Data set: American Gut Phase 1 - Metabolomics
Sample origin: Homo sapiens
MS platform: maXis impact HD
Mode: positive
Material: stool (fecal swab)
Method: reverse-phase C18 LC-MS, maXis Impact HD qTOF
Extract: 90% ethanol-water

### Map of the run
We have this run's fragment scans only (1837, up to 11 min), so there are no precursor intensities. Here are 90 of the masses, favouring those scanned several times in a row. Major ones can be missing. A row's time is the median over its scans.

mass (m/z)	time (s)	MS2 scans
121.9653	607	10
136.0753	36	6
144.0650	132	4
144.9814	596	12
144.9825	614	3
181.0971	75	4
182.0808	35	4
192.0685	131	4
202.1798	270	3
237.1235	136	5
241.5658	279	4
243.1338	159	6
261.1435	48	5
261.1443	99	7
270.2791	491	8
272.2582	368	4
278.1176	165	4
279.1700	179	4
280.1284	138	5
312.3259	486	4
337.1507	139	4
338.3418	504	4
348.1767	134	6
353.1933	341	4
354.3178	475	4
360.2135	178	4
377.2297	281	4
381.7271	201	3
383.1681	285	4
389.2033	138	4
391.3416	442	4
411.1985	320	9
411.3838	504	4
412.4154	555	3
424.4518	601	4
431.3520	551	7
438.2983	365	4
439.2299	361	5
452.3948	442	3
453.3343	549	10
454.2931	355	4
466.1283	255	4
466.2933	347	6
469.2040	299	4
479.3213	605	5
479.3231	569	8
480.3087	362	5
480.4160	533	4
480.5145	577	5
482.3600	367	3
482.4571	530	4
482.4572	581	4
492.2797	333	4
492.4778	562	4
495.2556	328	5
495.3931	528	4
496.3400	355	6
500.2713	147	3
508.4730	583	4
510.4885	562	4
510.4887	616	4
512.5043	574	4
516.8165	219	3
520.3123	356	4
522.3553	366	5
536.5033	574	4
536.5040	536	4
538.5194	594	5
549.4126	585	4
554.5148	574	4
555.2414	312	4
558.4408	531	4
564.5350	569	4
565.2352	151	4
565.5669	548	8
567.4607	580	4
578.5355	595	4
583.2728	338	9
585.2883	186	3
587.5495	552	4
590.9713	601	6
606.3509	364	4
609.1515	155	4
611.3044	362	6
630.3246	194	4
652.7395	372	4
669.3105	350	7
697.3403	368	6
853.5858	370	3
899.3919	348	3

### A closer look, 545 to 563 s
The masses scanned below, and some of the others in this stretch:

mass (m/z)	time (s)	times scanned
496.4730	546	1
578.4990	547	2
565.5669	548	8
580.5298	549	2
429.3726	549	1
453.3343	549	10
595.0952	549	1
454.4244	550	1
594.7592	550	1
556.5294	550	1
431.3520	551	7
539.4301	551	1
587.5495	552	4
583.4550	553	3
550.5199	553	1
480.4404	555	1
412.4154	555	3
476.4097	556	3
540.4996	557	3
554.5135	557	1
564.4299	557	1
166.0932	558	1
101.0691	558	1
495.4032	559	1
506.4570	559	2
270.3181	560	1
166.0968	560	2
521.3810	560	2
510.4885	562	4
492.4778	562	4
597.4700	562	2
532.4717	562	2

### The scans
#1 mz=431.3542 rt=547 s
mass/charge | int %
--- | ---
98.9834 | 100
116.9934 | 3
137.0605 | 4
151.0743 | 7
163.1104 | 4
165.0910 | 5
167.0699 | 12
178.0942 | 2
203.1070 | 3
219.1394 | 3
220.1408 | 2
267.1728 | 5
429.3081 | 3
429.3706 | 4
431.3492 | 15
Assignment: Best ion formula, uncertain: C28H47O3+. A better scan would help confirm this. Much of the strong signal is not assigned to this ion.

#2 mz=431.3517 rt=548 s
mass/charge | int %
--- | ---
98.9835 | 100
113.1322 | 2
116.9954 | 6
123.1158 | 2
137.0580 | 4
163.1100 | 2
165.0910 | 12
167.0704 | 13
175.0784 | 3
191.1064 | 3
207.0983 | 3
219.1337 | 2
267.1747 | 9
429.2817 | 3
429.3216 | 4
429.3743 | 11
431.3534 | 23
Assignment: Best ion formula, uncertain: C28H47O3+. A better scan would help confirm this. Much of the strong signal is not assigned to this ion.

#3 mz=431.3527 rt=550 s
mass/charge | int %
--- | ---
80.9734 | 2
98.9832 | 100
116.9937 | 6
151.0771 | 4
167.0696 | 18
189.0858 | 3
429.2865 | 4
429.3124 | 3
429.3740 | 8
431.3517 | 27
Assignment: Best ion formula, uncertain: C28H47O3+. A better scan would help confirm this. Much of the strong signal is not assigned to this ion.

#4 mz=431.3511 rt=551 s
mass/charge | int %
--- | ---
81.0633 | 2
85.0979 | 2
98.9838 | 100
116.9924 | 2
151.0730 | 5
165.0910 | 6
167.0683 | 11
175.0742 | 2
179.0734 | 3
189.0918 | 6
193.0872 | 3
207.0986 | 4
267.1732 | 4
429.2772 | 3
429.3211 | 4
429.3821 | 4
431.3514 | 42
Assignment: Best ion formula, uncertain: C28H47O3+. A better scan would help confirm this. Much of the strong signal is not assigned to this ion.

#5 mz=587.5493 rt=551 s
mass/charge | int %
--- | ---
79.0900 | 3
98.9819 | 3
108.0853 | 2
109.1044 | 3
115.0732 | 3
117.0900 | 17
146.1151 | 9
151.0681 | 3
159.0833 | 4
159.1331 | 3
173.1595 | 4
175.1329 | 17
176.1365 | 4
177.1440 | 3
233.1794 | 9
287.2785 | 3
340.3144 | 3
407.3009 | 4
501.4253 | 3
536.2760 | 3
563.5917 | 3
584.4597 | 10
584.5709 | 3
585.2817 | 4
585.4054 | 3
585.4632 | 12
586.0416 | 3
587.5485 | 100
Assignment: Best ion formula, uncertain: C36H72N2NaO2+. Another ion of the same compound would help confirm this.

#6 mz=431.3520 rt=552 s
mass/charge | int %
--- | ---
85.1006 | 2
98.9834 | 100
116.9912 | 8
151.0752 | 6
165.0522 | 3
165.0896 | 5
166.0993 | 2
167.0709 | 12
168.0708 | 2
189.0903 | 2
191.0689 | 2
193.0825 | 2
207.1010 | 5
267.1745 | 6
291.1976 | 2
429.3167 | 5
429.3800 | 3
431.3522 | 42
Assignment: Best ion formula, uncertain: C28H47O3+. A better scan would help confirm this. Much of the strong signal is not assigned to this ion.

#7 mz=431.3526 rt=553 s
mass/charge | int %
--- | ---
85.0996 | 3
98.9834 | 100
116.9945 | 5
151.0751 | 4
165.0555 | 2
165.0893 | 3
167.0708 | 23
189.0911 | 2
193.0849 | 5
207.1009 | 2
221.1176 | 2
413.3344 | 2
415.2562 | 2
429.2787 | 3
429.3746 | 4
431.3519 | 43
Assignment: Best ion formula, uncertain: C28H47O3+. A better scan would help confirm this. Much of the strong signal is not assigned to this ion.

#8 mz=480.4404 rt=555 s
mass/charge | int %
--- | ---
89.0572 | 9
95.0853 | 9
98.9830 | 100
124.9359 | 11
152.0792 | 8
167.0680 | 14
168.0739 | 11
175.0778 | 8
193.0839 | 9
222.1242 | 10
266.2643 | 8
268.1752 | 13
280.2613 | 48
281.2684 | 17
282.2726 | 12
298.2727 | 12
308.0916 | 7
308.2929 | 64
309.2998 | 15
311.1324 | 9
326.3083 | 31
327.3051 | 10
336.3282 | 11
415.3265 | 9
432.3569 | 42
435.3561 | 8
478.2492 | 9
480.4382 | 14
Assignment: Best ion formula, uncertain: C30H58NO3+.

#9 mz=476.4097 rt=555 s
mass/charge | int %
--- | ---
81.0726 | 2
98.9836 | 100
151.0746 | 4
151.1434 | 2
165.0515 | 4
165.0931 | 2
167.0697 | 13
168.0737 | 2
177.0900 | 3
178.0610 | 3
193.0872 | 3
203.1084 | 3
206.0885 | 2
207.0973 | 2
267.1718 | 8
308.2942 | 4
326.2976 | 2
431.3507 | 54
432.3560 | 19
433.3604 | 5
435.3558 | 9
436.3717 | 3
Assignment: Best ion formula, uncertain: C30H54NO3+. A better scan would help confirm this. Much of the strong signal is not assigned to this ion.

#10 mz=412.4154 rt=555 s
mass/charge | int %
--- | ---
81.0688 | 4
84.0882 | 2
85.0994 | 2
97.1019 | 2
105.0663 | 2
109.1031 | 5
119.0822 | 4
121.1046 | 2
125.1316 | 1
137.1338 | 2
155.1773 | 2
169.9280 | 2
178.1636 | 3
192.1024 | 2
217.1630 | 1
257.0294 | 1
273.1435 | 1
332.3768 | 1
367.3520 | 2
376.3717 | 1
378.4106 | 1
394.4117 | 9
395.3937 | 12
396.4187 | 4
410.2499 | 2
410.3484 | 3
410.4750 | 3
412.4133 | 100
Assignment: Best ion formula, uncertain: C26H54NO2+.

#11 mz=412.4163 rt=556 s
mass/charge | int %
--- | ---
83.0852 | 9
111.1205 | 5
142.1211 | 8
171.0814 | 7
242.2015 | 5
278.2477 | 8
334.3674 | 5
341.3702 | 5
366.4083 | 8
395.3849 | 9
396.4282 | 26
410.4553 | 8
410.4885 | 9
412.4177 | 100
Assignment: Precursor loses CH2O2 to 366.4083, C6H6 to 334.3674. Low-mass fragments fit 83.0852 C6H11+.

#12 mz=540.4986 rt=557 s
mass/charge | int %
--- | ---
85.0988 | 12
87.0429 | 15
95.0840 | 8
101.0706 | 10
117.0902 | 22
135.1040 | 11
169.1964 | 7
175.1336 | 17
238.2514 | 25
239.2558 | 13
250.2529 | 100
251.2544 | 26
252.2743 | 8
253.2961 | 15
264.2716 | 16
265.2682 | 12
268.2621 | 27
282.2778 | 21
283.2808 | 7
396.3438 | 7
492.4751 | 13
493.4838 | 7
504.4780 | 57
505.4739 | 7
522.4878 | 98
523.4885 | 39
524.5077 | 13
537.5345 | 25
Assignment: The ion is C33H66NO4+.
Peak formulas, by exact mass: 522.4878 C33H64NO3+ (H2O lost); 504.4780 C33H62NO2+ (2 H2O lost); 492.4751 C32H62NO2+ (CH4O2 lost); 396.3438 C24H46NO3+; 282.2778 C18H36NO+; 268.2621 C17H34NO+; 250.2529 C17H32N+; 238.2514 C16H32N+; 135.1040 C9H13N+•; 117.0902 C6H13O2+; 87.0429 C4H7O2+

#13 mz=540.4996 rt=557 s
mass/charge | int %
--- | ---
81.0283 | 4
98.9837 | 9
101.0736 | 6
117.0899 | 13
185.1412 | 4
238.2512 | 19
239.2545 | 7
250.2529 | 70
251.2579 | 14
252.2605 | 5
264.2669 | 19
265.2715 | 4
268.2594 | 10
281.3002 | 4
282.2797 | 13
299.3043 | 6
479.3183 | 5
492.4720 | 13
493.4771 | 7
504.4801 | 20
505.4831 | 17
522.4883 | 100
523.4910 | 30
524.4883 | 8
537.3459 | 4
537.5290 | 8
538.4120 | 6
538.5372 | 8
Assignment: The ion is C33H66NO4+.
Peak formulas, by exact mass: 522.4883 C33H64NO3+ (H2O lost); 282.2797 C18H36NO+; 264.2669 C18H34N+; 250.2529 C17H32N+; 238.2512 C16H32N+; 117.0899 C6H13O2+

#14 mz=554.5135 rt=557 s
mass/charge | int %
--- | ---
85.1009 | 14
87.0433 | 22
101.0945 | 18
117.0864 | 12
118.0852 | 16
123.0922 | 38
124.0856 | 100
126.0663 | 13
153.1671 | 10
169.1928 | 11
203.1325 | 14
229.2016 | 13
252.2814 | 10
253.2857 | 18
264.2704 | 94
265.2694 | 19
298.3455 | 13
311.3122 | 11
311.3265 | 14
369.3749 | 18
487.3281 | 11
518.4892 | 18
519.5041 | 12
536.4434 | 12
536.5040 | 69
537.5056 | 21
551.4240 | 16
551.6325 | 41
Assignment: The ion is C34H68NO4+.

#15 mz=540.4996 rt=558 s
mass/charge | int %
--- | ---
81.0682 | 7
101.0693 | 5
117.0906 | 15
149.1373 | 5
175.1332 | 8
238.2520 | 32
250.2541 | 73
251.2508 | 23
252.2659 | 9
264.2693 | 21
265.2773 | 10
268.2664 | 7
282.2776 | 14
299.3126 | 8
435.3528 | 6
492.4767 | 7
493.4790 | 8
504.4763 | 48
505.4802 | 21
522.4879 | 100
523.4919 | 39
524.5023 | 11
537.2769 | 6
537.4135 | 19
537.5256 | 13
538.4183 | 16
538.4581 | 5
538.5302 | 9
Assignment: The ion is C33H66NO4+.
Peak formulas, by exact mass: 522.4879 C33H64NO3+ (H2O lost); 504.4763 C33H62NO2+ (2 H2O lost); 492.4767 C32H62NO2+ (CH4O2 lost); 282.2776 C18H36NO+; 264.2693 C18H34N+; 238.2520 C16H32N+; 175.1332 C9H19O3+; 117.0906 C6H13O2+

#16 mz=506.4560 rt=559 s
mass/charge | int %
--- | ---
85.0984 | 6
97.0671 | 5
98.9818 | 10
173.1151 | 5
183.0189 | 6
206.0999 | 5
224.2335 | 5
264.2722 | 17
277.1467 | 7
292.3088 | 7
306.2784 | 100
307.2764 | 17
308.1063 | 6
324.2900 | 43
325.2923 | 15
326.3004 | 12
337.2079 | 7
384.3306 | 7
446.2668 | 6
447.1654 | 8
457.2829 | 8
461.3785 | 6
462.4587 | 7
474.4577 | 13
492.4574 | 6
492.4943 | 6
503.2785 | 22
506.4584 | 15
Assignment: Best ion formula, uncertain: C32H60NO3+.
Peak formulas, by exact mass: 506.4584 precursor; 324.2900 C20H38NO2+; 306.2784 C20H36NO+

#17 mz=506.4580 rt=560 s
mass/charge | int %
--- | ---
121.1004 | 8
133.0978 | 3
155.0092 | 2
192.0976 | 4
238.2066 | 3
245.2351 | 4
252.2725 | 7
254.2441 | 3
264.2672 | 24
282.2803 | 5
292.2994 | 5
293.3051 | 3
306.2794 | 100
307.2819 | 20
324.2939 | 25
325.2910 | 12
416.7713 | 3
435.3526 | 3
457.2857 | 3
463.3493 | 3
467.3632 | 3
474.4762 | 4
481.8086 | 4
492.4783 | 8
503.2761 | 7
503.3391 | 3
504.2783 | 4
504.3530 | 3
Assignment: Probably Cer 32:3;O2, C32H59NO3, as [M+H]+.
Peak formulas, by exact mass: 306.2794 C20H36NO+; 292.2994 C20H38N+; 264.2672 C18H34N+; 121.1004 C9H13+

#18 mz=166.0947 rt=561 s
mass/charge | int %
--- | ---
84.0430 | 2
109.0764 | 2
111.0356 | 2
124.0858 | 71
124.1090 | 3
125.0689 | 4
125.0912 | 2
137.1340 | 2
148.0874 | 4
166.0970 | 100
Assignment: Ion C8H12N3O+, likely [M+H]+ of C8H11N3O; structure open.
Candidates for C8H11N3O [M+H]+, with the chance of each: CC(=O)Nc1ccc(C)c(N)n1 (in silico), p=8%; CC(=O)Nc1cc(C)cc(N)n1 (in silico), p=4%; CC(=O)Nc1nc(N)ccc1C (in silico), p=3%; none of these, p=85%
Peak formulas, by exact mass: 166.0970 precursor; 148.0874 C8H10N3+ (H2O lost); 124.0858 C6H10N3+ (C2H2O lost)

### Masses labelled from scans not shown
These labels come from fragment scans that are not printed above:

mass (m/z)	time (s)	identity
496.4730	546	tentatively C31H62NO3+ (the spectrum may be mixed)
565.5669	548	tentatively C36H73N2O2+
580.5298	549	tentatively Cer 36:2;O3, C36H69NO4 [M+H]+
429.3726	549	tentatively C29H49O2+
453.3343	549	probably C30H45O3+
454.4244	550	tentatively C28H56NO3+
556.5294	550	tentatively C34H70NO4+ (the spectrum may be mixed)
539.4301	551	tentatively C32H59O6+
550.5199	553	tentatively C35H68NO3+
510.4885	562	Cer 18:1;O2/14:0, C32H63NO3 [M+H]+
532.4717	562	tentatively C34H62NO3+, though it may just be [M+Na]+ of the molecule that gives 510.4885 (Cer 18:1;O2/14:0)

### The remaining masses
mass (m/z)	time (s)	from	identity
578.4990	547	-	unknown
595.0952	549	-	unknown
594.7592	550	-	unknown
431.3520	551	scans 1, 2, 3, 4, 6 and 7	tentatively C28H47O3+ (the spectrum may be mixed)
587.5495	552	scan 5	tentatively C36H72N2NaO2+
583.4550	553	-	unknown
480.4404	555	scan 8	tentatively C30H58NO3+
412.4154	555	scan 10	tentatively C26H54NO2+
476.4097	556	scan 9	tentatively C30H54NO3+ (the spectrum may be mixed)
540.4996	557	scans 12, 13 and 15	C33H66NO4+
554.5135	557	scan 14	probably C34H68NO4+
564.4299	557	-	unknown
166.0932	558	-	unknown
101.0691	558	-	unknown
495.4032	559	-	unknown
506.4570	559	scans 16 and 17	likely Cer 32:3;O2, C32H59NO3 [M+H]+
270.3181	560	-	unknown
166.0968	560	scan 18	probably C8H11N3O [M+H]+
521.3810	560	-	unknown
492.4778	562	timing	probably [M+H-H2O]+ of the molecule that gives 510.4885 (Cer 18:1;O2/14:0)
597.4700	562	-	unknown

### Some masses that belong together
- At 562 s, 2 masses probably come from one molecule, Cer 18:1;O2/14:0 (C32H63NO3): 510.4885 [M+H]+ and 492.4778 [M+H-H2O]+.